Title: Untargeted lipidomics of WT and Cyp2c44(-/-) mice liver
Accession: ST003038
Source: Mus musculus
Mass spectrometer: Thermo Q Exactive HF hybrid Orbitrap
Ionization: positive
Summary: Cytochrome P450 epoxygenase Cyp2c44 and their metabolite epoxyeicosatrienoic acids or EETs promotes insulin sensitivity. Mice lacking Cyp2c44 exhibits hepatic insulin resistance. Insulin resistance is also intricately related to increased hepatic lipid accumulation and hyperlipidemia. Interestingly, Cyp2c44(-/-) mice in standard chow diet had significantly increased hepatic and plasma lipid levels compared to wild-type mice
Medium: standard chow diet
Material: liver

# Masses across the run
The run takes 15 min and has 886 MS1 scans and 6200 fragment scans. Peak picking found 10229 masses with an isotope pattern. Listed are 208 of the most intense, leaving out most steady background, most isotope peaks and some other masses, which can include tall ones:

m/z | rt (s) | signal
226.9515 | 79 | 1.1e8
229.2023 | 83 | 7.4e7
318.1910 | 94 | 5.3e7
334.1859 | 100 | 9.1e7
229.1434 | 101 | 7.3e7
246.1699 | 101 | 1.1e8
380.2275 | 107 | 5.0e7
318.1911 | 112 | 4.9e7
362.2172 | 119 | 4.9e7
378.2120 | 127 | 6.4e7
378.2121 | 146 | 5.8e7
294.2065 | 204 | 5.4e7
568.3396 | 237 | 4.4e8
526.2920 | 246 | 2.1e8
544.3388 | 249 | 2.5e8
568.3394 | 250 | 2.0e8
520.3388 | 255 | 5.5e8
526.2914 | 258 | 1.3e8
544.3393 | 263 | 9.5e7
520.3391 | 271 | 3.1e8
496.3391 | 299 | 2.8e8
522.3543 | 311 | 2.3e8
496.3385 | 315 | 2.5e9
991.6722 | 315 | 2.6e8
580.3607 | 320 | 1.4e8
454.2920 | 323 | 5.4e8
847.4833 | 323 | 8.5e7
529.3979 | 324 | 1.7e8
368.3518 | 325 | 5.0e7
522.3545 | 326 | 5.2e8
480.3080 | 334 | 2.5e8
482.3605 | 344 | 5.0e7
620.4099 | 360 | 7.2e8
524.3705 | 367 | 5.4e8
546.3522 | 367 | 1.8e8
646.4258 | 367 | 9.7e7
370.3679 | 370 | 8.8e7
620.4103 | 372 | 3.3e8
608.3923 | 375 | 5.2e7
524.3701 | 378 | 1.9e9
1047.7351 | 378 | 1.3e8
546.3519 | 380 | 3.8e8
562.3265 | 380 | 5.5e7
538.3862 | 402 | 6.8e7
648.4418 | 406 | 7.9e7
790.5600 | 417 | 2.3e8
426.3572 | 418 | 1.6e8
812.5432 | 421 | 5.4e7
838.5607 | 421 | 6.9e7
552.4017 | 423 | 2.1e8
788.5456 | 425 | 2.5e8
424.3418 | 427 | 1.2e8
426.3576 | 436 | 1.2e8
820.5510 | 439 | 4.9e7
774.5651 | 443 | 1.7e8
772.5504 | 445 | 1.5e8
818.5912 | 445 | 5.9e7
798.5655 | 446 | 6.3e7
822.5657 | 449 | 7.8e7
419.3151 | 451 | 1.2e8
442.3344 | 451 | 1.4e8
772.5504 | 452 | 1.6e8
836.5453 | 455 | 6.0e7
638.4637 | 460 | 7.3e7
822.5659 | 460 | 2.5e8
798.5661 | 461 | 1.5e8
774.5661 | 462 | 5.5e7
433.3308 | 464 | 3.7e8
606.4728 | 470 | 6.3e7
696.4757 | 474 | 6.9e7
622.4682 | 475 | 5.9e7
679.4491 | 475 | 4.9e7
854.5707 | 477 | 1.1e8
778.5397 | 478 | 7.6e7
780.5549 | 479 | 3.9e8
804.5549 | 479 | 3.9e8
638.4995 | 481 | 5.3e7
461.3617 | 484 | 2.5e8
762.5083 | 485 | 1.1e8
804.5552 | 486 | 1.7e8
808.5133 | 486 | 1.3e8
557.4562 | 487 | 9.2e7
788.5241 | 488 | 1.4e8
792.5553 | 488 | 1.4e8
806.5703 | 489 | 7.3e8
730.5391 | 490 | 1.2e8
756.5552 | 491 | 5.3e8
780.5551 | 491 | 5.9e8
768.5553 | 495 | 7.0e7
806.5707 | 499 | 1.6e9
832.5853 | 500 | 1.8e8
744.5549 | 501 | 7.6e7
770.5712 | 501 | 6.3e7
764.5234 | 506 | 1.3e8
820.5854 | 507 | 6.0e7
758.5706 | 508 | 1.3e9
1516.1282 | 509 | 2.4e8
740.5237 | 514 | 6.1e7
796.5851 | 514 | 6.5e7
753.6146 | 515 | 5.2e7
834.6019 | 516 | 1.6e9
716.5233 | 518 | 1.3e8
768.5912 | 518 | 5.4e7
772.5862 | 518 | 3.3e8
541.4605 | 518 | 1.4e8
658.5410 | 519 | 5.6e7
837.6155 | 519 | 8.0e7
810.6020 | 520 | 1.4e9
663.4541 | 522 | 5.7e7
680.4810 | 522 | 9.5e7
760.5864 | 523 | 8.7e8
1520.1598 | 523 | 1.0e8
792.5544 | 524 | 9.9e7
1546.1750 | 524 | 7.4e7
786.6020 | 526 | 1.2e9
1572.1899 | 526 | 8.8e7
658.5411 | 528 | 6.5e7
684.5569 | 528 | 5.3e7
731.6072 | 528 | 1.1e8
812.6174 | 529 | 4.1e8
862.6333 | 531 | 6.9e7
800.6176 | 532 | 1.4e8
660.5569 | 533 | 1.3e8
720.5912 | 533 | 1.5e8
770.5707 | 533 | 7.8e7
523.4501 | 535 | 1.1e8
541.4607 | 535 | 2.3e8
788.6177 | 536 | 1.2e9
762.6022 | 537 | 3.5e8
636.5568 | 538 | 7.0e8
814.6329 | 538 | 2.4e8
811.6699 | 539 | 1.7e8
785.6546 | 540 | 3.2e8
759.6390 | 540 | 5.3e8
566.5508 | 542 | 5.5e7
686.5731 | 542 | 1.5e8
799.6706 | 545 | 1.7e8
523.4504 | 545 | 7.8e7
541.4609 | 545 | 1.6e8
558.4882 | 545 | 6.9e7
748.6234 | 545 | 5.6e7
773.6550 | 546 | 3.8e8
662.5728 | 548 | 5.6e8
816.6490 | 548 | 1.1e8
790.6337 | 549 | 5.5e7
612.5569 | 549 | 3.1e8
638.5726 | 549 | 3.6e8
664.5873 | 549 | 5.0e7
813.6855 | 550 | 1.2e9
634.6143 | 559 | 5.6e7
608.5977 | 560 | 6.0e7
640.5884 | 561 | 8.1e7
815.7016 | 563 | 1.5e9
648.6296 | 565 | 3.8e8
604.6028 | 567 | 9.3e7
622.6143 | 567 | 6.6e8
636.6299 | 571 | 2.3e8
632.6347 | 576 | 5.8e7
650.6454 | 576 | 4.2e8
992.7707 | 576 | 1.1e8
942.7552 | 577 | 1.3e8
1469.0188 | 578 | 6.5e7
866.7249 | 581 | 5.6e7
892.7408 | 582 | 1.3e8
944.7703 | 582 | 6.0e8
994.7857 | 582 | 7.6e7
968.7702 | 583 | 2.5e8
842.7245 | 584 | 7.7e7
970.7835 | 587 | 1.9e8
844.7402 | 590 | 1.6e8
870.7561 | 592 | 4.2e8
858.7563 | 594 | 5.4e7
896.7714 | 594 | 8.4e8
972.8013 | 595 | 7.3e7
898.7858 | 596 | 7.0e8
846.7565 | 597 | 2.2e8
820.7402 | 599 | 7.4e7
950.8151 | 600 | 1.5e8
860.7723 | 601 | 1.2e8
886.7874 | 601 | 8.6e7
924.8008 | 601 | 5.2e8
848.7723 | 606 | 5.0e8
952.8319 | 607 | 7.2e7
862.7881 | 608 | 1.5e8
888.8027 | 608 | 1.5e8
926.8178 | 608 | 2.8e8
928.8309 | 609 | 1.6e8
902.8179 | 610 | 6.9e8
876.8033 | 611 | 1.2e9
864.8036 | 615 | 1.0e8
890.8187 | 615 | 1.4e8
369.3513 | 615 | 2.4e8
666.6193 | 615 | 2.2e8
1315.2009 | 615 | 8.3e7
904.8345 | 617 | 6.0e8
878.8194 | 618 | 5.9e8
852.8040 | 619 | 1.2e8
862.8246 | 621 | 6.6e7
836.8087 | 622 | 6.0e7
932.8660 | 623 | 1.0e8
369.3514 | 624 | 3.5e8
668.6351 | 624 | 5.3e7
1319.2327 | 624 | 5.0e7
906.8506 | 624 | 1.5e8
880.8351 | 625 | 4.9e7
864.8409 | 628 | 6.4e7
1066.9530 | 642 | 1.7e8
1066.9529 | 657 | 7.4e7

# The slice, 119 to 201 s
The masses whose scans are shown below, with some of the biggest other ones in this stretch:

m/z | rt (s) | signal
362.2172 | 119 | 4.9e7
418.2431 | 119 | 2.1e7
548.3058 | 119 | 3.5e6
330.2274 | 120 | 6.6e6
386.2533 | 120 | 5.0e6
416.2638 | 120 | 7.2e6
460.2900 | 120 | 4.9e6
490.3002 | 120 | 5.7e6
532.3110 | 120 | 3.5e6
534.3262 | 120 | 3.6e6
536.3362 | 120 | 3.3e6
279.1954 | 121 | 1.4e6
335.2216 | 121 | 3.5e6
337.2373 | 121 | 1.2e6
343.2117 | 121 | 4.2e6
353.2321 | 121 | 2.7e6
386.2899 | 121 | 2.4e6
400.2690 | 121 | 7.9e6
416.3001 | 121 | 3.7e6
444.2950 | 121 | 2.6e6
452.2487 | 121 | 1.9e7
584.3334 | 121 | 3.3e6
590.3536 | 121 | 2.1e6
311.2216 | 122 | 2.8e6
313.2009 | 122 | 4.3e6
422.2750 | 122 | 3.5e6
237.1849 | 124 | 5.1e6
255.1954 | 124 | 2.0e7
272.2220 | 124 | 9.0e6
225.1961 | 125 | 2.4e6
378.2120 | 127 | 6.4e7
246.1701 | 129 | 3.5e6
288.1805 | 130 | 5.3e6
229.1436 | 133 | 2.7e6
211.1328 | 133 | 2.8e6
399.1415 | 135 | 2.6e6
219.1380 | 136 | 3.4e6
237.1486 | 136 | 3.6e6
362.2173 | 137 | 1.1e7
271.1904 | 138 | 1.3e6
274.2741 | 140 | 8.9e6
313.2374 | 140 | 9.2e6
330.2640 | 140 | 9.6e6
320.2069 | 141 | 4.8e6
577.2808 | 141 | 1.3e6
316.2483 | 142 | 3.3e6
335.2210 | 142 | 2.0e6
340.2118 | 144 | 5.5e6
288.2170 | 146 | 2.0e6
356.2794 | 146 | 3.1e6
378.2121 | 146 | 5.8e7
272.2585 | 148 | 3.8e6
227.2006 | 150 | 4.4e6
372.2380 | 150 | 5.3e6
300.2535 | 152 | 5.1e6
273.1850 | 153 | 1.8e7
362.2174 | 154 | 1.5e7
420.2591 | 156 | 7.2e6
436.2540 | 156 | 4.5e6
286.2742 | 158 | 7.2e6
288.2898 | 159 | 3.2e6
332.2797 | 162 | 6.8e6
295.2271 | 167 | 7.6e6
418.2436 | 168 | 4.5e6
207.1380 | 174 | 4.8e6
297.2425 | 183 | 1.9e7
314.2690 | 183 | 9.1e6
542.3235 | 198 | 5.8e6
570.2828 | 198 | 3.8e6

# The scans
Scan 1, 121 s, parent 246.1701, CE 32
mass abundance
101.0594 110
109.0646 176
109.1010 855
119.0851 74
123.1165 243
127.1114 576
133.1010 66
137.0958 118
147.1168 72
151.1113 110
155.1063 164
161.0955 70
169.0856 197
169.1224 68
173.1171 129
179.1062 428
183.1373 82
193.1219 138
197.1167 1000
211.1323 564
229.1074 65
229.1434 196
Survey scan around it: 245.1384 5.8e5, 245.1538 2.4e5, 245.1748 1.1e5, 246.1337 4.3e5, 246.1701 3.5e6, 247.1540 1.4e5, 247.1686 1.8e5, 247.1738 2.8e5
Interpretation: Ion formula C12H24NO4+; adduct and structure open. Estimated probability 1.00. Class: Keto acids and derivatives.
Assigned peaks: m/z 101.0594 C5H9O2+; m/z 109.0646 C7H9O+; m/z 109.1010 C8H13+; m/z 119.0851 C9H11+; m/z 127.1114 C8H15O+; m/z 133.1010 C10H13+; m/z 137.0958 C9H13O+; m/z 147.1168 C11H15+; m/z 151.1113 C10H15O+; m/z 155.1063 C9H15O2+ (loss of C3H9NO2); m/z 161.0955 C11H13O+; m/z 169.0856 C9H13O3+; m/z 169.1224 C10H17O2+ (loss of C2H7NO2); m/z 173.1171 C9H17O3+ (loss of C3H7NO); m/z 179.1062 C11H15O2+; m/z 183.1373 C11H19O2+ (loss of CH5NO2); m/z 193.1219 C12H17O2+ (loss of 2 H2O + NH3); m/z 197.1167 C11H17O3+; m/z 211.1323 C12H19O3+ (loss of H2O + NH3); m/z 229.1434 C12H21O4+ (loss of NH3)

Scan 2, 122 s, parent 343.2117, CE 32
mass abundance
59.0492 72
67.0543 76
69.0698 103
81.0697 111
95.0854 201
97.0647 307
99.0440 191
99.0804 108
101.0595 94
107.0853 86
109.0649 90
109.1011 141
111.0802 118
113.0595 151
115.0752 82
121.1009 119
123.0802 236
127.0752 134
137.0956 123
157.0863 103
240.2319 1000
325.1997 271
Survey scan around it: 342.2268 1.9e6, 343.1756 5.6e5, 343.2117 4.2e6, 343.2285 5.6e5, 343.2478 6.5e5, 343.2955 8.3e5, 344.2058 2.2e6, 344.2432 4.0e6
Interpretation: Best ion formula, uncertain: C18H31O6+. Estimated probability 0.77.
Assigned peaks: m/z 59.0492 C3H7O+; m/z 67.0543 C5H7+; m/z 69.0698 C5H9+; m/z 81.0697 C6H9+; m/z 95.0854 C7H11+; m/z 97.0647 C6H9O+; m/z 99.0440 C5H7O2+; m/z 99.0804 C6H11O+; m/z 101.0595 C5H9O2+; m/z 107.0853 C8H11+; m/z 109.0649 C7H9O+; m/z 109.1011 C8H13+; m/z 111.0802 C7H11O+; m/z 113.0595 C6H9O2+; m/z 115.0752 C6H11O2+; m/z 127.0752 C7H11O2+; m/z 137.0956 C9H13O+; m/z 157.0863 C8H13O3+; m/z 325.1997 C18H29O5+ (loss of H2O)

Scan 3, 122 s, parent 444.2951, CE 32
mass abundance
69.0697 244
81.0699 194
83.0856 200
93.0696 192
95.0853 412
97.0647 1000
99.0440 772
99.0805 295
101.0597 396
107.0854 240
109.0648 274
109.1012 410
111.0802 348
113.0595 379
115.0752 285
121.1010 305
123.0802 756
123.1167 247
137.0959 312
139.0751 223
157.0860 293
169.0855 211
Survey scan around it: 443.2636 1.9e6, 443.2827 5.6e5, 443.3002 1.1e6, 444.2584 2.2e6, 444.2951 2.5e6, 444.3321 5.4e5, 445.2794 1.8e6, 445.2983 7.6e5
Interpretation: Likely formula C23H38O7 ([M+NH4]+, ion C23H42NO7+). Estimated probability 0.81. The spectrum may be mixed.
Assigned peaks: m/z 69.0697 C5H9+; m/z 81.0699 C6H9+; m/z 83.0856 C6H11+; m/z 93.0696 C7H9+; m/z 95.0853 C7H11+; m/z 97.0647 C6H9O+; m/z 99.0440 C5H7O2+; m/z 99.0805 C6H11O+; m/z 101.0597 C5H9O2+; m/z 107.0854 C8H11+; m/z 109.0648 C7H9O+; m/z 109.1012 C8H13+; m/z 111.0802 C7H11O+; m/z 113.0595 C6H9O2+; m/z 115.0752 C6H11O2+; m/z 137.0959 C9H13O+; m/z 139.0751 C8H11O2+; m/z 157.0860 C8H13O3+; m/z 169.0855 C9H13O3+

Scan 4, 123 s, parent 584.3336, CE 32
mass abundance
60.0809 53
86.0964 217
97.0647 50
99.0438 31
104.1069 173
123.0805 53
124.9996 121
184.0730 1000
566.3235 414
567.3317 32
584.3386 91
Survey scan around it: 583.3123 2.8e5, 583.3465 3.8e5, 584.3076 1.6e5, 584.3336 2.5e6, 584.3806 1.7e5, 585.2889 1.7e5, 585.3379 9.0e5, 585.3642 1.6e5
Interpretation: Tentatively the lipid LPC 22:6;O (C30H50NO8P, [M+H]+). Estimated probability 0.62.
Assigned peaks: m/z 60.0809 C3H10N+; m/z 86.0964 C5H12N+; m/z 97.0647 C6H9O+; m/z 104.1069 C5H14NO+; m/z 124.9996 C2H6O4P+; m/z 184.0730 C5H15NO4P+; m/z 566.3235 C30H49NO7P+ (loss of H2O); m/z 584.3386 precursor

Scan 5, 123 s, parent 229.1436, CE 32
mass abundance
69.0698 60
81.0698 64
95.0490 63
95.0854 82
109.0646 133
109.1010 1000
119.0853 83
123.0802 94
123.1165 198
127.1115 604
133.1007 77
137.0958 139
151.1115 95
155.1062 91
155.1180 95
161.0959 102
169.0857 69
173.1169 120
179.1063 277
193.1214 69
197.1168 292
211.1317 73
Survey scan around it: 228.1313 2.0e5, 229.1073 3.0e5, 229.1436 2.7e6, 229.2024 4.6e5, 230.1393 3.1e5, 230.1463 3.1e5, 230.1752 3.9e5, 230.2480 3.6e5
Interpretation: Ion formula C12H21O4+; adduct and structure open. Estimated probability 1.00.
Assigned peaks: m/z 69.0698 C5H9+; m/z 81.0698 C6H9+; m/z 95.0490 C6H7O+; m/z 95.0854 C7H11+; m/z 109.0646 C7H9O+; m/z 109.1010 C8H13+; m/z 119.0853 C9H11+; m/z 127.1115 C8H15O+; m/z 133.1007 C10H13+; m/z 137.0958 C9H13O+ (loss of C3H8O3); m/z 151.1115 C10H15O+ (loss of C2H6O3); m/z 155.1062 C9H15O2+ (loss of C3H6O2); m/z 161.0959 C11H13O+; m/z 169.0857 C9H13O3+ (loss of C3H8O); m/z 173.1169 C9H17O3+ (loss of C3H4O); m/z 179.1063 C11H15O2+; m/z 193.1214 C12H17O2+ (loss of 2 H2O); m/z 197.1168 C11H17O3+ (loss of CH4O); m/z 211.1317 C12H19O3+ (loss of H2O)

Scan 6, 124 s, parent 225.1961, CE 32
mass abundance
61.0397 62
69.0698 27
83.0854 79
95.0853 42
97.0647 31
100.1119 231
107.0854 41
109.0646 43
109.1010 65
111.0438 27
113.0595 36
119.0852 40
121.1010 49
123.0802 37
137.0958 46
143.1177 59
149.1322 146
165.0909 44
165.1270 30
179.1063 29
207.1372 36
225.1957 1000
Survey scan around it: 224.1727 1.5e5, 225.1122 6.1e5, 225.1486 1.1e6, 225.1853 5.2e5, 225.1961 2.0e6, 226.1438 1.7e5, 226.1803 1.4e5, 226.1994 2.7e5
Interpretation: Tentatively Dicyclohexylurea, O=C(NC1CCCCC1)NC1CCCCC1 (C13H24N2O, [M+H]+). Estimated probability 0.67. The spectrum may be mixed.
Assigned peaks: m/z 69.0698 C5H9+; m/z 83.0854 C6H11+; m/z 95.0853 C7H11+; m/z 97.0647 C6H9O+; m/z 100.1119 C6H14N+; m/z 107.0854 C8H11+; m/z 109.0646 C7H9O+; m/z 109.1010 C8H13+; m/z 119.0852 C9H11+; m/z 137.0958 C9H13O+ (loss of C4H12N2); m/z 143.1177 C7H15N2O+ (loss of C6H10); m/z 149.1322 C11H17+ (loss of C2H8N2O); m/z 165.1270 C11H17O+ (loss of C2H8N2); m/z 225.1957 precursor
Candidates for C13H24N2O [M+H]+, with the chance of each: 67% Dicyclohexylurea, O=C(NC1CCCCC1)NC1CCCCC1; 33% not listed

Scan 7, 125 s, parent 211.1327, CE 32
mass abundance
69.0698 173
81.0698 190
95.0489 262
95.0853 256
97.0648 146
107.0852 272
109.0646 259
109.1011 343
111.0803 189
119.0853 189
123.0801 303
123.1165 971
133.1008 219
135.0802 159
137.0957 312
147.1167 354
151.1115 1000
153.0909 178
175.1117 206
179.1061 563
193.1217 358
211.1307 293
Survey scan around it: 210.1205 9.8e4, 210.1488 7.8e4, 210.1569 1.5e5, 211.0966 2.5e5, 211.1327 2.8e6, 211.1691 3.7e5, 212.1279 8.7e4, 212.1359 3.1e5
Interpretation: Level 3: related to the [M+H]+ ion of Methyl jasmonate, CCC=CCC1C(=O)CCC1CC(=O)OC, with -CH2 (-14.0157 Da). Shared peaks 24, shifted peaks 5. Likely C12H18O3, observed as [M+H]+. Treat the relationship as a lead only.
Assigned peaks: m/z 69.0698 C5H9+; m/z 81.0698 C6H9+; m/z 95.0489 C6H7O+; m/z 95.0853 C7H11+; m/z 97.0648 C6H9O+; m/z 107.0852 C8H11+; m/z 109.0646 C7H9O+; m/z 109.1011 C8H13+; m/z 111.0803 C7H11O+; m/z 119.0853 C9H11+ (loss of C3H8O3); m/z 133.1008 C10H13+ (loss of C2H6O3); m/z 135.0802 C9H11O+ (loss of C3H8O2); m/z 137.0957 C9H13O+ (loss of C3H6O2); m/z 147.1167 C11H15+ (loss of CH2O2 + H2O); m/z 151.1115 C10H15O+ (loss of C2H4O2); m/z 175.1117 C12H15O+ (loss of 2 H2O); m/z 179.1061 C11H15O2+ (loss of CH4O); m/z 193.1217 C12H17O2+ (loss of H2O); m/z 211.1307 precursor

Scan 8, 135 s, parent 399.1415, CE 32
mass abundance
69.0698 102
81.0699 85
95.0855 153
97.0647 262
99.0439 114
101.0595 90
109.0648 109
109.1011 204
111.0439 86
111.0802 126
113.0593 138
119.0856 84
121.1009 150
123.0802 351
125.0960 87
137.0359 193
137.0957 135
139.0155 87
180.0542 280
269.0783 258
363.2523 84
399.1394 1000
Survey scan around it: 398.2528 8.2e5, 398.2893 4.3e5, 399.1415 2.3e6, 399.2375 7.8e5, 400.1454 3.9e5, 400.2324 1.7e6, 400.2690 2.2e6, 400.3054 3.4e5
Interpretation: Likely formula C17H28O8 ([M+K]+, ion C17H28KO8+). This ion alone may not settle the call. Estimated probability 0.81.
Assigned peaks: m/z 69.0698 C5H9+; m/z 81.0699 C6H9+; m/z 95.0855 C7H11+; m/z 97.0647 C6H9O+; m/z 99.0439 C5H7O2+; m/z 101.0595 C5H9O2+; m/z 109.0648 C7H9O+; m/z 109.1011 C8H13+; m/z 111.0439 C6H7O2+; m/z 111.0802 C7H11O+; m/z 113.0593 C6H9O2+; m/z 119.0856 C9H11+; m/z 125.0960 C8H13O+; m/z 137.0359 C6H10KO+; m/z 137.0957 C9H13O+; m/z 139.0155 C5H8KO2+; m/z 269.0783 C11H18KO5+; m/z 399.1394 precursor

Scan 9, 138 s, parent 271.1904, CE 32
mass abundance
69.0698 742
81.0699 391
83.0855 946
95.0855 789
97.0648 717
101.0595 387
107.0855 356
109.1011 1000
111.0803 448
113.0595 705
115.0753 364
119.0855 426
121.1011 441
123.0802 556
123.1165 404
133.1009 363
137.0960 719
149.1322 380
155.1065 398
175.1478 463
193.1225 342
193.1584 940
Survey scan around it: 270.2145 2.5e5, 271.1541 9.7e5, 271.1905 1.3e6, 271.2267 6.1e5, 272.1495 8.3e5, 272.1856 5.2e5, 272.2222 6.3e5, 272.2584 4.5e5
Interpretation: Likely formula C15H26O4 ([M+H]+, ion C15H27O4+). Estimated probability 0.82. The spectrum may be mixed.
Assigned peaks: m/z 69.0698 C5H9+; m/z 81.0699 C6H9+; m/z 83.0855 C6H11+; m/z 95.0855 C7H11+; m/z 97.0648 C6H9O+; m/z 101.0595 C5H9O2+; m/z 107.0855 C8H11+; m/z 109.1011 C8H13+; m/z 111.0803 C7H11O+; m/z 113.0595 C6H9O2+; m/z 115.0753 C6H11O2+; m/z 119.0855 C9H11+; m/z 133.1009 C10H13+; m/z 137.0960 C9H13O+; m/z 149.1322 C11H17+; m/z 155.1065 C9H15O2+; m/z 175.1478 C13H19+; m/z 193.1225 C12H17O2+; m/z 193.1584 C13H21O+ (loss of C2H6O3)

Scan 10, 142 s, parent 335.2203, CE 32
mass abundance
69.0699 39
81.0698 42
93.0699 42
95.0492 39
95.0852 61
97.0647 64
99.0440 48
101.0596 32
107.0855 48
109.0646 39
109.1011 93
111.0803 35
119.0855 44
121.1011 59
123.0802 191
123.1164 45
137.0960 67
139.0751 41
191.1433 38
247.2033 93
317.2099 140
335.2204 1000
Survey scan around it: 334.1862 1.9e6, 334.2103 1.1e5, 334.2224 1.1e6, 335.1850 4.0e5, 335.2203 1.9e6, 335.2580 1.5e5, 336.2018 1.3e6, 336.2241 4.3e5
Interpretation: Likely formula C18H32O4 ([M+Na]+, ion C18H32NaO4+). Estimated probability 0.78.
Assigned peaks: m/z 69.0699 C5H9+; m/z 81.0698 C6H9+; m/z 93.0699 C7H9+; m/z 95.0492 C6H7O+; m/z 95.0852 C7H11+; m/z 97.0647 C6H9O+; m/z 99.0440 C5H7O2+; m/z 101.0596 C5H9O2+; m/z 107.0855 C8H11+; m/z 109.0646 C7H9O+; m/z 109.1011 C8H13+; m/z 111.0803 C7H11O+; m/z 119.0855 C9H11+; m/z 137.0960 C9H13O+; m/z 139.0751 C8H11O2+; m/z 191.1433 C13H19O+; m/z 247.2033 C15H28NaO+ (loss of C3H4O3); m/z 317.2099 C18H30NaO3+ (loss of H2O); m/z 335.2204 precursor

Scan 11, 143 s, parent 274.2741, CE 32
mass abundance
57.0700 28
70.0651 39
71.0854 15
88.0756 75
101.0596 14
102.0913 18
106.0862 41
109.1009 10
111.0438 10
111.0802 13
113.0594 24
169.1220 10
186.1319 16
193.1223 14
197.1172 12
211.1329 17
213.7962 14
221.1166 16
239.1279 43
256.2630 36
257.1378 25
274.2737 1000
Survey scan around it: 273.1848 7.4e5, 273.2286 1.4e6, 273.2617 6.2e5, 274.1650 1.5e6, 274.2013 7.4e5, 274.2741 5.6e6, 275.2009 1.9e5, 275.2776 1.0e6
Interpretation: [M+H]+ of C16H35NO2; a weak lead is Lauryldiethanolamine, CCCCCCCCCCCCN(CCO)CCO or something close to it. Estimated probability 0.56.
Assigned peaks: m/z 57.0700 C4H9+; m/z 70.0651 C4H8N+; m/z 71.0854 C5H11+; m/z 88.0756 C4H10NO+; m/z 101.0596 C5H9O2+; m/z 102.0913 C5H12NO+; m/z 106.0862 C4H12NO2+; m/z 109.1009 C8H13+; m/z 111.0802 C7H11O+; m/z 256.2630 C16H34NO+ (loss of H2O); m/z 274.2737 precursor

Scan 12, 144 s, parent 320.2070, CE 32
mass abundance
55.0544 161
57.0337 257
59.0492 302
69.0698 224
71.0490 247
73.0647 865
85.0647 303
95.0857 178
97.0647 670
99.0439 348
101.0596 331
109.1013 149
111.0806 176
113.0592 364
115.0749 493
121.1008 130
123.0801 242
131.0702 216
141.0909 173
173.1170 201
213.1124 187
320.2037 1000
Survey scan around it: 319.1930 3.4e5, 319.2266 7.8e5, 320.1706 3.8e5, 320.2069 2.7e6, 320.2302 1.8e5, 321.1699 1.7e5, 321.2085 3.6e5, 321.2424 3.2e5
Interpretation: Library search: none. Formula candidates: C15H30NO6+, score 0.82. Assuming C15H30NO6+: peaks explained: 173.1170 C9H17O3+, 141.0909 C8H13O2+, 131.0702 C6H11O3+, 115.0749 C6H11O2+, 113.0592 C6H9O2+, 111.0806 C7H11O+, 109.1013 C8H13+, 101.0596 C5H9O2+, 99.0439 C5H7O2+, 97.0647 C6H9O+, 95.0857 C7H11+, 85.0647 C5H9O+, 73.0647 C4H9O+, 71.0490 C4H7O+, 69.0698 C5H9+, 59.0492 C3H7O+, 57.0337 C3H5O+, 55.0544 C4H7+.

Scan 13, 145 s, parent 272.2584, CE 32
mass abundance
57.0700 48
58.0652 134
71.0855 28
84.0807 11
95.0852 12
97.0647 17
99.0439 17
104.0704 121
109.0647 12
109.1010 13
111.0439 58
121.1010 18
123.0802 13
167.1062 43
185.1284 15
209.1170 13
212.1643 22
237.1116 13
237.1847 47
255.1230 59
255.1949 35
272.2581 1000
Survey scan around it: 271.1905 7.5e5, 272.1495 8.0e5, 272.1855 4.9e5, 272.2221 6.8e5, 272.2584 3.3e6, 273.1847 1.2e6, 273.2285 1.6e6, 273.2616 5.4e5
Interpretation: Likely formula C16H33NO2 ([M+H]+, ion C16H34NO2+). Estimated probability 0.76.
Assigned peaks: m/z 57.0700 C4H9+; m/z 58.0652 C3H8N+; m/z 71.0855 C5H11+; m/z 84.0807 C5H10N+; m/z 95.0852 C7H11+; m/z 97.0647 C6H9O+; m/z 99.0439 C5H7O2+; m/z 104.0704 C4H10NO2+; m/z 109.0647 C7H9O+; m/z 109.1010 C8H13+; m/z 272.2581 precursor
Candidates for C16H33NO2 [M+H]+, with the chance of each: 40% 2-(Dodecyldimethylammonio)acetate, CCCCCCCCCCCC[N+](C)(C)CC(=O)[O-]; 60% not listed

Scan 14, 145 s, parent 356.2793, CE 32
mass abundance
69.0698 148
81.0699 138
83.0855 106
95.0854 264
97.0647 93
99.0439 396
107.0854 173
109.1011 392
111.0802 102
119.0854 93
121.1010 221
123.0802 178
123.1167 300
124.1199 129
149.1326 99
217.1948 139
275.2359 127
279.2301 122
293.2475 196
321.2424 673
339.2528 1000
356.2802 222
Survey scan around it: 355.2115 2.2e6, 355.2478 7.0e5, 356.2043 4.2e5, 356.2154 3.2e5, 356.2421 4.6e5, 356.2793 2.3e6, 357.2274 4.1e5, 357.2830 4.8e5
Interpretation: Likely formula C20H34O4 ([M+NH4]+, ion C20H38NO4+). Estimated probability 0.97.
Assigned peaks: m/z 69.0698 C5H9+; m/z 81.0699 C6H9+; m/z 83.0855 C6H11+; m/z 95.0854 C7H11+; m/z 97.0647 C6H9O+; m/z 99.0439 C5H7O2+; m/z 107.0854 C8H11+; m/z 109.1011 C8H13+; m/z 111.0802 C7H11O+; m/z 119.0854 C9H11+; m/z 149.1326 C11H17+; m/z 275.2359 C19H31O+; m/z 279.2301 C18H31O2+ (loss of C2H7NO2); m/z 293.2475 C19H33O2+ (loss of CH5NO2); m/z 321.2424 C20H33O3+ (loss of H2O + NH3); m/z 339.2528 C20H35O4+ (loss of NH3); m/z 356.2802 precursor

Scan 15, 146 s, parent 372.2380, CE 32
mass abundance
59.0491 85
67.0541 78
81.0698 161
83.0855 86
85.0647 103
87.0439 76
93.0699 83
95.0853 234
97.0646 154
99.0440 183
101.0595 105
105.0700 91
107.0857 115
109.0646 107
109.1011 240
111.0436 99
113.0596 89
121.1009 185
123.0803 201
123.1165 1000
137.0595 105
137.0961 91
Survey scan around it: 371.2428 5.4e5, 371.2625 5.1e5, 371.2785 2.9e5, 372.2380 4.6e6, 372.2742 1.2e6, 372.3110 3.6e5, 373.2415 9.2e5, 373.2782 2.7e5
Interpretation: Best ion formula, uncertain: C19H34NO6+. Estimated probability 0.78.
Assigned peaks: m/z 59.0491 C3H7O+; m/z 67.0541 C5H7+; m/z 81.0698 C6H9+; m/z 83.0855 C6H11+; m/z 85.0647 C5H9O+; m/z 87.0439 C4H7O2+; m/z 93.0699 C7H9+; m/z 95.0853 C7H11+; m/z 97.0646 C6H9O+; m/z 99.0440 C5H7O2+; m/z 101.0595 C5H9O2+; m/z 105.0700 C8H9+; m/z 107.0857 C8H11+; m/z 109.0646 C7H9O+; m/z 109.1011 C8H13+; m/z 111.0436 C6H7O2+; m/z 113.0596 C6H9O2+; m/z 137.0595 C8H9O2+; m/z 137.0961 C9H13O+

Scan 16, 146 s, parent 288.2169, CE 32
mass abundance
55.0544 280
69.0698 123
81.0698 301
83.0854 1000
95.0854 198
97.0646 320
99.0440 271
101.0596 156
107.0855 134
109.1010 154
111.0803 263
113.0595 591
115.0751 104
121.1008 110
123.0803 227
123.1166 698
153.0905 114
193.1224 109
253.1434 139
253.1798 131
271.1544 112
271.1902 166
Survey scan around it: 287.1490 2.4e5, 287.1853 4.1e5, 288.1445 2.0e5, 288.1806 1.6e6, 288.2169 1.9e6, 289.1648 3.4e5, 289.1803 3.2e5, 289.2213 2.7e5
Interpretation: Likely formula C15H26O4 ([M+NH4]+, ion C15H30NO4+). Estimated probability 0.98.
Assigned peaks: m/z 55.0544 C4H7+; m/z 69.0698 C5H9+; m/z 81.0698 C6H9+; m/z 83.0854 C6H11+; m/z 95.0854 C7H11+; m/z 97.0646 C6H9O+; m/z 99.0440 C5H7O2+; m/z 101.0596 C5H9O2+; m/z 107.0855 C8H11+; m/z 109.1010 C8H13+; m/z 111.0803 C7H11O+; m/z 113.0595 C6H9O2+; m/z 115.0751 C6H11O2+; m/z 153.0905 C9H13O2+; m/z 193.1224 C12H17O2+; m/z 253.1798 C15H25O3+ (loss of H2O + NH3); m/z 271.1902 C15H27O4+ (loss of NH3)

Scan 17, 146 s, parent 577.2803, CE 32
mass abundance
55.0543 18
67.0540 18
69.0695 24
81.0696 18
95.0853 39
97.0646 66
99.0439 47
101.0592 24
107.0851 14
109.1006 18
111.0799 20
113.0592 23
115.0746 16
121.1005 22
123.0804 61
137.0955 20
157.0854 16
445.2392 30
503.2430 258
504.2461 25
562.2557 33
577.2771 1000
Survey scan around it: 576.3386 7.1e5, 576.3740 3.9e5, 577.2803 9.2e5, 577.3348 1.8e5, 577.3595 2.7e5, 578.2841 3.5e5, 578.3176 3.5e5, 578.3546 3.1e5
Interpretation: Likely formula C35H36N4O4 ([M+H]+, ion C35H37N4O4+). Estimated probability 0.89. Class: Tetrapyrroles and derivatives.
Assigned peaks: m/z 55.0543 C4H7+; m/z 67.0540 C5H7+; m/z 69.0695 C5H9+; m/z 81.0696 C6H9+; m/z 95.0853 C7H11+; m/z 97.0646 C6H9O+; m/z 99.0439 C5H7O2+; m/z 101.0592 C5H9O2+; m/z 107.0851 C8H11+; m/z 109.1006 C8H13+; m/z 111.0799 C7H11O+; m/z 113.0592 C6H9O2+; m/z 115.0746 C6H11O2+; m/z 137.0955 C9H13O+; m/z 157.0854 C8H13O3+; m/z 445.2392 C30H29N4+; m/z 503.2430 C32H31N4O2+ (loss of C3H6O2); m/z 562.2557 C34H34N4O4+•; m/z 577.2771 precursor
Candidates for C35H36N4O4 [M+H]+, with the chance of each: 4% C=CC1=C(C)C2=NC1=CC1=NC(=CC3=NC(=CC4=NC(=C2)C(C)=C4CCC(=O)O)C(CCC(=O)OC)=C3C)C(CC)=C1C (in silico); 3% C=CC1=C(C)c2cc3[nH]c(cc4nc(cc5[nH]c(cc1[n+]2[CH2-])c(C)c5C=C)C(C)=C4CCC(=O)O)c(CCC(=O)O)c3C; 3% C=Cc1c(C)c2cc3[nH]c(cc4nc(cc5nc(cc1[nH]2)C(C)=C5CCC(=O)O)C(CCC(=O)OC)=C4C)c(C)c3C=C; 90% not listed

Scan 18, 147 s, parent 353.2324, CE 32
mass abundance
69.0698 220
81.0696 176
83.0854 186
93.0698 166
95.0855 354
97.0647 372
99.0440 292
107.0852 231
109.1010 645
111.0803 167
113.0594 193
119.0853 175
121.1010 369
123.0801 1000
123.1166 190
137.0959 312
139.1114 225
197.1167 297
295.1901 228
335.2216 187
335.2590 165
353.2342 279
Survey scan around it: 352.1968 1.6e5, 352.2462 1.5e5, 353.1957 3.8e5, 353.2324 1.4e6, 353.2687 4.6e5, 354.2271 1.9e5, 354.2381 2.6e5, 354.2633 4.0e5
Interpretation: Ion formula C20H33O5+; adduct and structure open. Estimated probability 1.00.
Assigned peaks: m/z 69.0698 C5H9+; m/z 81.0696 C6H9+; m/z 83.0854 C6H11+; m/z 93.0698 C7H9+; m/z 95.0855 C7H11+; m/z 97.0647 C6H9O+; m/z 99.0440 C5H7O2+; m/z 107.0852 C8H11+; m/z 109.1010 C8H13+; m/z 111.0803 C7H11O+; m/z 113.0594 C6H9O2+; m/z 119.0853 C9H11+; m/z 137.0959 C9H13O+; m/z 139.1114 C9H15O+; m/z 197.1167 C11H17O3+; m/z 295.1901 C17H27O4+ (loss of C3H6O); m/z 335.2216 C20H31O4+ (loss of H2O); m/z 353.2342 precursor

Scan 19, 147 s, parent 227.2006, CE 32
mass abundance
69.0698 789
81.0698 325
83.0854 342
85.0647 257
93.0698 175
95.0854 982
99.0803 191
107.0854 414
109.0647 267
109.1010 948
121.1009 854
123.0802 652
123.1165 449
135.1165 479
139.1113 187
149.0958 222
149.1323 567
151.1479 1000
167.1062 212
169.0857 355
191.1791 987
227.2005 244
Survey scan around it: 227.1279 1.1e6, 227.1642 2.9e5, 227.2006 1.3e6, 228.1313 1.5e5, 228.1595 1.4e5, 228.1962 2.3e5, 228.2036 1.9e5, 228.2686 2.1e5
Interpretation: Likely formula C14H26O2 ([M+H]+, ion C14H27O2+). Estimated probability 0.94.
Assigned peaks: m/z 69.0698 C5H9+; m/z 81.0698 C6H9+; m/z 83.0854 C6H11+; m/z 85.0647 C5H9O+; m/z 93.0698 C7H9+; m/z 95.0854 C7H11+; m/z 99.0803 C6H11O+; m/z 107.0854 C8H11+; m/z 109.0647 C7H9O+; m/z 109.1010 C8H13+; m/z 139.1113 C9H15O+ (loss of C5H12O); m/z 149.1323 C11H17+; m/z 151.1479 C11H19+ (loss of C3H8O2); m/z 191.1791 C14H23+ (loss of 2 H2O); m/z 227.2005 precursor

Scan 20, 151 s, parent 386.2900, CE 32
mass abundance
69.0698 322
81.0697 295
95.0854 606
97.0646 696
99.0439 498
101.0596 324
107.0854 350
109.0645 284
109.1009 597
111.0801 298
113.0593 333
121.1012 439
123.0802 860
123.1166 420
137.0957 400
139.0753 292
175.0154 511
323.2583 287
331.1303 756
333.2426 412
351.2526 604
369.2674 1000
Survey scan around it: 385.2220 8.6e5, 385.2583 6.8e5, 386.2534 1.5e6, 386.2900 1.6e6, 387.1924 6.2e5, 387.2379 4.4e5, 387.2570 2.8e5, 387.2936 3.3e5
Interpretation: Likely formula C21H36O5 ([M+NH4]+, ion C21H40NO5+). Estimated probability 0.72. The spectrum may be mixed.
Assigned peaks: m/z 69.0698 C5H9+; m/z 81.0697 C6H9+; m/z 95.0854 C7H11+; m/z 97.0646 C6H9O+; m/z 99.0439 C5H7O2+; m/z 101.0596 C5H9O2+; m/z 107.0854 C8H11+; m/z 109.0645 C7H9O+; m/z 109.1009 C8H13+; m/z 111.0801 C7H11O+; m/z 113.0593 C6H9O2+; m/z 137.0957 C9H13O+; m/z 139.0753 C8H11O2+; m/z 323.2583 C20H35O3+ (loss of CH5NO2); m/z 333.2426 C21H33O3+ (loss of 2 H2O + NH3); m/z 351.2526 C21H35O4+ (loss of H2O + NH3)
Candidates for C21H36O5 [M+NH4]+, with the chance of each: 13% CCC1OC(=O)C(C)C(O)C(C)C(O)C(C)CC(C)C(=O)C(C)=CC1C; 87% not listed

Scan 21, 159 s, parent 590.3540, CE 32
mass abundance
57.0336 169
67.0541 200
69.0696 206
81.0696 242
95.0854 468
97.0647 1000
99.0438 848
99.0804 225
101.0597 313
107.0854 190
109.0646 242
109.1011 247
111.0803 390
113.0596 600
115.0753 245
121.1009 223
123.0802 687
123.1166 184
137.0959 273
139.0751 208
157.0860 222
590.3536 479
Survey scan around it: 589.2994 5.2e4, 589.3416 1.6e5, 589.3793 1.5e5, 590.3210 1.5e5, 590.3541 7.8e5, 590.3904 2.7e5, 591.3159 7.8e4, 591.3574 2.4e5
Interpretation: Best ion formula, uncertain: C29H52NO11+. Estimated probability 0.52.
Assigned peaks: m/z 57.0336 C3H5O+; m/z 67.0541 C5H7+; m/z 69.0696 C5H9+; m/z 81.0696 C6H9+; m/z 95.0854 C7H11+; m/z 97.0647 C6H9O+; m/z 99.0438 C5H7O2+; m/z 99.0804 C6H11O+; m/z 101.0597 C5H9O2+; m/z 107.0854 C8H11+; m/z 109.0646 C7H9O+; m/z 109.1011 C8H13+; m/z 111.0803 C7H11O+; m/z 113.0596 C6H9O2+; m/z 115.0753 C6H11O2+; m/z 137.0959 C9H13O+; m/z 139.0751 C8H11O2+; m/z 157.0860 C8H13O3+; m/z 590.3536 precursor

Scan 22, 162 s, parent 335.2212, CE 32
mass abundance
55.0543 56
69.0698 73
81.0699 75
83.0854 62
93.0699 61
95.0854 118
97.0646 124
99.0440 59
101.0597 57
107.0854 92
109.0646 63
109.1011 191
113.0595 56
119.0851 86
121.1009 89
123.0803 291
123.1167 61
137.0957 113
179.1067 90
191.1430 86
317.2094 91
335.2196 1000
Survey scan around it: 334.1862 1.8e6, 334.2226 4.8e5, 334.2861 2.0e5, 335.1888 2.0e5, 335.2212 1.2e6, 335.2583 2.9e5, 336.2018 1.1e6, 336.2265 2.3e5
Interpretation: Ion formula C20H31O4+; adduct and structure open. This scan alone may not settle the call. Estimated probability 0.96.
Assigned peaks: m/z 55.0543 C4H7+; m/z 69.0698 C5H9+; m/z 81.0699 C6H9+; m/z 83.0854 C6H11+; m/z 93.0699 C7H9+; m/z 95.0854 C7H11+; m/z 97.0646 C6H9O+; m/z 99.0440 C5H7O2+; m/z 101.0597 C5H9O2+; m/z 107.0854 C8H11+; m/z 109.0646 C7H9O+; m/z 109.1011 C8H13+; m/z 113.0595 C6H9O2+; m/z 119.0851 C9H11+; m/z 137.0957 C9H13O+; m/z 179.1067 C11H15O2+; m/z 191.1430 C13H19O+; m/z 317.2094 C20H29O3+ (loss of H2O); m/z 335.2196 precursor

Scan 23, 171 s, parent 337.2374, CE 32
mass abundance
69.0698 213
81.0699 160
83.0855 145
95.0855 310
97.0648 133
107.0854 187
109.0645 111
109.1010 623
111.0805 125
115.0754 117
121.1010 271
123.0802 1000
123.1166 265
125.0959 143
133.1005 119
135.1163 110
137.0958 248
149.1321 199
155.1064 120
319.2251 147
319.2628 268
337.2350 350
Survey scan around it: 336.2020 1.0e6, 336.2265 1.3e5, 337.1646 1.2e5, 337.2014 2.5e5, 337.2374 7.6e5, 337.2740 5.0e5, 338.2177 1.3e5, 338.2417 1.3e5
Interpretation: Ion formula C20H33O4+; adduct and structure open. This scan alone may not settle the call. Estimated probability 0.98. The spectrum may be mixed.
Assigned peaks: m/z 69.0698 C5H9+; m/z 81.0699 C6H9+; m/z 83.0855 C6H11+; m/z 95.0855 C7H11+; m/z 97.0648 C6H9O+; m/z 107.0854 C8H11+; m/z 109.0645 C7H9O+; m/z 109.1010 C8H13+; m/z 111.0805 C7H11O+; m/z 115.0754 C6H11O2+; m/z 125.0959 C8H13O+; m/z 133.1005 C10H13+; m/z 135.1163 C10H15+; m/z 137.0958 C9H13O+; m/z 149.1321 C11H17+; m/z 155.1064 C9H15O2+; m/z 319.2251 C20H31O3+ (loss of H2O); m/z 337.2350 precursor

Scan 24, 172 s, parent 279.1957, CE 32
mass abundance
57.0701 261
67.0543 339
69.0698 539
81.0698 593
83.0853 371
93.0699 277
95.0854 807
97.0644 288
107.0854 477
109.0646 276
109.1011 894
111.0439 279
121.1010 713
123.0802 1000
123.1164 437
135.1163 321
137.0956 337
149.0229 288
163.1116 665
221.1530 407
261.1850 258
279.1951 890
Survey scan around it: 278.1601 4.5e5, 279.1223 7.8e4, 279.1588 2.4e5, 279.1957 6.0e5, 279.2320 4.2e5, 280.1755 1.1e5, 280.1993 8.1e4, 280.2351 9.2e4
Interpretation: Best ion formula, uncertain: C17H27O3+. This spectrum alone may not be enough to confirm it. Estimated probability 0.76. The spectrum may be mixed.
Assigned peaks: m/z 57.0701 C4H9+; m/z 67.0543 C5H7+; m/z 69.0698 C5H9+; m/z 81.0698 C6H9+; m/z 83.0853 C6H11+; m/z 93.0699 C7H9+; m/z 95.0854 C7H11+; m/z 97.0644 C6H9O+; m/z 107.0854 C8H11+; m/z 109.0646 C7H9O+; m/z 109.1011 C8H13+; m/z 111.0439 C6H7O2+; m/z 135.1163 C10H15+; m/z 137.0956 C9H13O+; m/z 163.1116 C11H15O+; m/z 221.1530 C14H21O2+ (loss of C3H6O); m/z 261.1850 C17H25O2+ (loss of H2O); m/z 279.1951 precursor

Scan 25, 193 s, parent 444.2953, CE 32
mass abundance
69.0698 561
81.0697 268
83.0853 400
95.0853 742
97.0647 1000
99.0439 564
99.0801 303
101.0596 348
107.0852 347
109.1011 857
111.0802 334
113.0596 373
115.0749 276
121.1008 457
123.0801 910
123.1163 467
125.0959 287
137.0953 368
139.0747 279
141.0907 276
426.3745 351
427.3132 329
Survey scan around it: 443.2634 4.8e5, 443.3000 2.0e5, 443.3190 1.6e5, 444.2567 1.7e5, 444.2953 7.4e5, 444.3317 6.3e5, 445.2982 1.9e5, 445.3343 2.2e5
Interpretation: Likely formula C23H38O7 ([M+NH4]+, ion C23H42NO7+). Estimated probability 0.82. The spectrum may be mixed.
Assigned peaks: m/z 69.0698 C5H9+; m/z 81.0697 C6H9+; m/z 83.0853 C6H11+; m/z 95.0853 C7H11+; m/z 97.0647 C6H9O+; m/z 99.0439 C5H7O2+; m/z 99.0801 C6H11O+; m/z 101.0596 C5H9O2+; m/z 107.0852 C8H11+; m/z 109.1011 C8H13+; m/z 111.0802 C7H11O+; m/z 113.0596 C6H9O2+; m/z 115.0749 C6H11O2+; m/z 125.0959 C8H13O+; m/z 137.0953 C9H13O+; m/z 139.0747 C8H11O2+; m/z 141.0907 C8H13O2+

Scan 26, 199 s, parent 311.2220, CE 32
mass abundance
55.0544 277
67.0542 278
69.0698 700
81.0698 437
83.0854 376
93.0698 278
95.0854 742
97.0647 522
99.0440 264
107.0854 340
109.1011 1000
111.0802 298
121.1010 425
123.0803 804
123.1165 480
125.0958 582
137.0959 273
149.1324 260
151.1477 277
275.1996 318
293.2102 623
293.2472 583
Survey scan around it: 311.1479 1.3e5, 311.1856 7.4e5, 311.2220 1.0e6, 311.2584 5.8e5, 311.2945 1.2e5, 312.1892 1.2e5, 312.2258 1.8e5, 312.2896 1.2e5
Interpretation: Ion formula C18H31O4+; adduct and structure open. Estimated probability 0.99.
Assigned peaks: m/z 55.0544 C4H7+; m/z 67.0542 C5H7+; m/z 69.0698 C5H9+; m/z 81.0698 C6H9+; m/z 83.0854 C6H11+; m/z 93.0698 C7H9+; m/z 95.0854 C7H11+; m/z 97.0647 C6H9O+; m/z 99.0440 C5H7O2+; m/z 107.0854 C8H11+; m/z 109.1011 C8H13+; m/z 111.0802 C7H11O+; m/z 125.0958 C8H13O+; m/z 137.0959 C9H13O+; m/z 149.1324 C11H17+; m/z 151.1477 C11H19+; m/z 275.1996 C18H27O2+ (loss of 2 H2O); m/z 293.2102 C18H29O3+ (loss of H2O)

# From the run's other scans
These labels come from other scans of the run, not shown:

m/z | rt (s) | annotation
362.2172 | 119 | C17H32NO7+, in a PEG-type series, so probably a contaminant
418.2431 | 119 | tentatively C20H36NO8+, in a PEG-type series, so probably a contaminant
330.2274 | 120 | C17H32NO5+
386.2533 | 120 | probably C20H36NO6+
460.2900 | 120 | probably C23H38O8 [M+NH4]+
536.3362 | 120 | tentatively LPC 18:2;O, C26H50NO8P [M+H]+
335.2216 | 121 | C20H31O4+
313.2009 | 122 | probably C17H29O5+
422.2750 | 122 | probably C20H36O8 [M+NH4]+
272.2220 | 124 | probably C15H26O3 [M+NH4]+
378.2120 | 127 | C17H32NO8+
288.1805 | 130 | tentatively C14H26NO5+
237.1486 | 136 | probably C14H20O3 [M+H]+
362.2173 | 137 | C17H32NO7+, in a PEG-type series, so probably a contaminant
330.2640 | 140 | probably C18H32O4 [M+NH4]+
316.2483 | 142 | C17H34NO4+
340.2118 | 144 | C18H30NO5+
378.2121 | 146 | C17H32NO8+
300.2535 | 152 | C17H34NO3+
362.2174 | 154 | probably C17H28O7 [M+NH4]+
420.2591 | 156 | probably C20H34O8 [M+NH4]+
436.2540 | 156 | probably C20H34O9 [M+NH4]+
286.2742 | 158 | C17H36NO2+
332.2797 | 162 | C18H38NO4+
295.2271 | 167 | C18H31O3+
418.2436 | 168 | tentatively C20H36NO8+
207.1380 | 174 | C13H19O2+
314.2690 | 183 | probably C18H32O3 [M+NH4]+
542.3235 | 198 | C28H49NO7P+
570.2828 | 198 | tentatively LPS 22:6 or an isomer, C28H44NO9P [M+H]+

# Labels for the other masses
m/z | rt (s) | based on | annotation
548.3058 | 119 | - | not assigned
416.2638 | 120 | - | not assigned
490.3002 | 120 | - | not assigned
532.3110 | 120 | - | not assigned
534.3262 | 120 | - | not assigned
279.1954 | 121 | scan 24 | tentatively C17H27O3+ (the spectrum may be mixed)
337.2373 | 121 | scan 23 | probably C20H33O4+ (the spectrum may be mixed)
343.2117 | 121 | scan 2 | tentatively C18H31O6+
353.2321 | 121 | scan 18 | C20H33O5+
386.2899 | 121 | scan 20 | probably C21H36O5 [M+NH4]+ (the spectrum may be mixed)
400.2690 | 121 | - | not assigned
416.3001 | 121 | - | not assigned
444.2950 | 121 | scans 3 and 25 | probably C23H38O7 [M+NH4]+ (the spectrum may be mixed)
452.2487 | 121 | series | likely a PEG-type polymer or detergent, one of a series with steps of C2H4O
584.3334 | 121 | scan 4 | tentatively LPC 22:6;O, C30H50NO8P [M+H]+
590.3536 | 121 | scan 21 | tentatively C29H52NO11+
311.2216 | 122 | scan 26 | C18H31O4+
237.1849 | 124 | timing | probably [M+H-H2O]+ of the molecule that gives 272.2220 (C15H26O3)
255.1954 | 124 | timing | probably [M+H]+ of the molecule that gives 272.2220 (C15H26O3)
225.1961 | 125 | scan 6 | tentatively Dicyclohexylurea, C13H24N2O [M+H]+ (the spectrum may be mixed), usually a lab contaminant
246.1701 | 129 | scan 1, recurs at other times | C12H24NO4+ (perhaps background, or a peak's tail)
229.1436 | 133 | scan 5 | C12H21O4+
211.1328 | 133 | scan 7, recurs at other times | probably C12H18O3 [M+H]+ (perhaps background, or a peak's tail)
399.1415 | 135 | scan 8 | probably C17H28O8 [M+K]+
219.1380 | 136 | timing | probably [M+H-H2O]+ of the molecule that gives 237.1486 (C14H20O3)
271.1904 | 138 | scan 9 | probably C15H26O4 [M+H]+ (the spectrum may be mixed)
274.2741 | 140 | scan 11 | tentatively Lauryldiethanolamine or an isomer, C16H35NO2 [M+H]+, usually a lab contaminant
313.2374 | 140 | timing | probably [M+H]+ of the molecule that gives 330.2640 (C18H32O4)
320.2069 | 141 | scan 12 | not assigned
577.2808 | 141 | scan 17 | probably C35H36N4O4 [M+H]+
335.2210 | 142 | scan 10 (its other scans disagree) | probably C18H32O4 [M+Na]+
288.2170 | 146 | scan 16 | probably C15H26O4 [M+NH4]+
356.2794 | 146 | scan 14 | probably C20H34O4 [M+NH4]+
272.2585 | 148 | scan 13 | probably C16H33NO2 [M+H]+
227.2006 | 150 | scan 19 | probably C14H26O2 [M+H]+
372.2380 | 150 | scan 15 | tentatively C19H34NO6+
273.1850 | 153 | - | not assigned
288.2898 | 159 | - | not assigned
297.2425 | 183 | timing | probably [M+H]+ of the molecule that gives 314.2690 (C18H32O3)

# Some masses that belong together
- At 124 s, 3 masses probably come from one molecule, C15H26O3: 272.2220 [M+NH4]+, 255.1954 [M+H]+ and 237.1849 [M+H-H2O]+.
- At 136 s, 2 masses probably come from one molecule, C14H20O3: 237.1486 [M+H]+ and 219.1380 [M+H-H2O]+.
- At 140 s, 2 masses probably come from one molecule, C18H32O4: 330.2640 [M+NH4]+ and 313.2374 [M+H]+.
- At 183 s, 2 masses probably come from one molecule, C18H32O3: 314.2690 [M+NH4]+ and 297.2425 [M+H]+.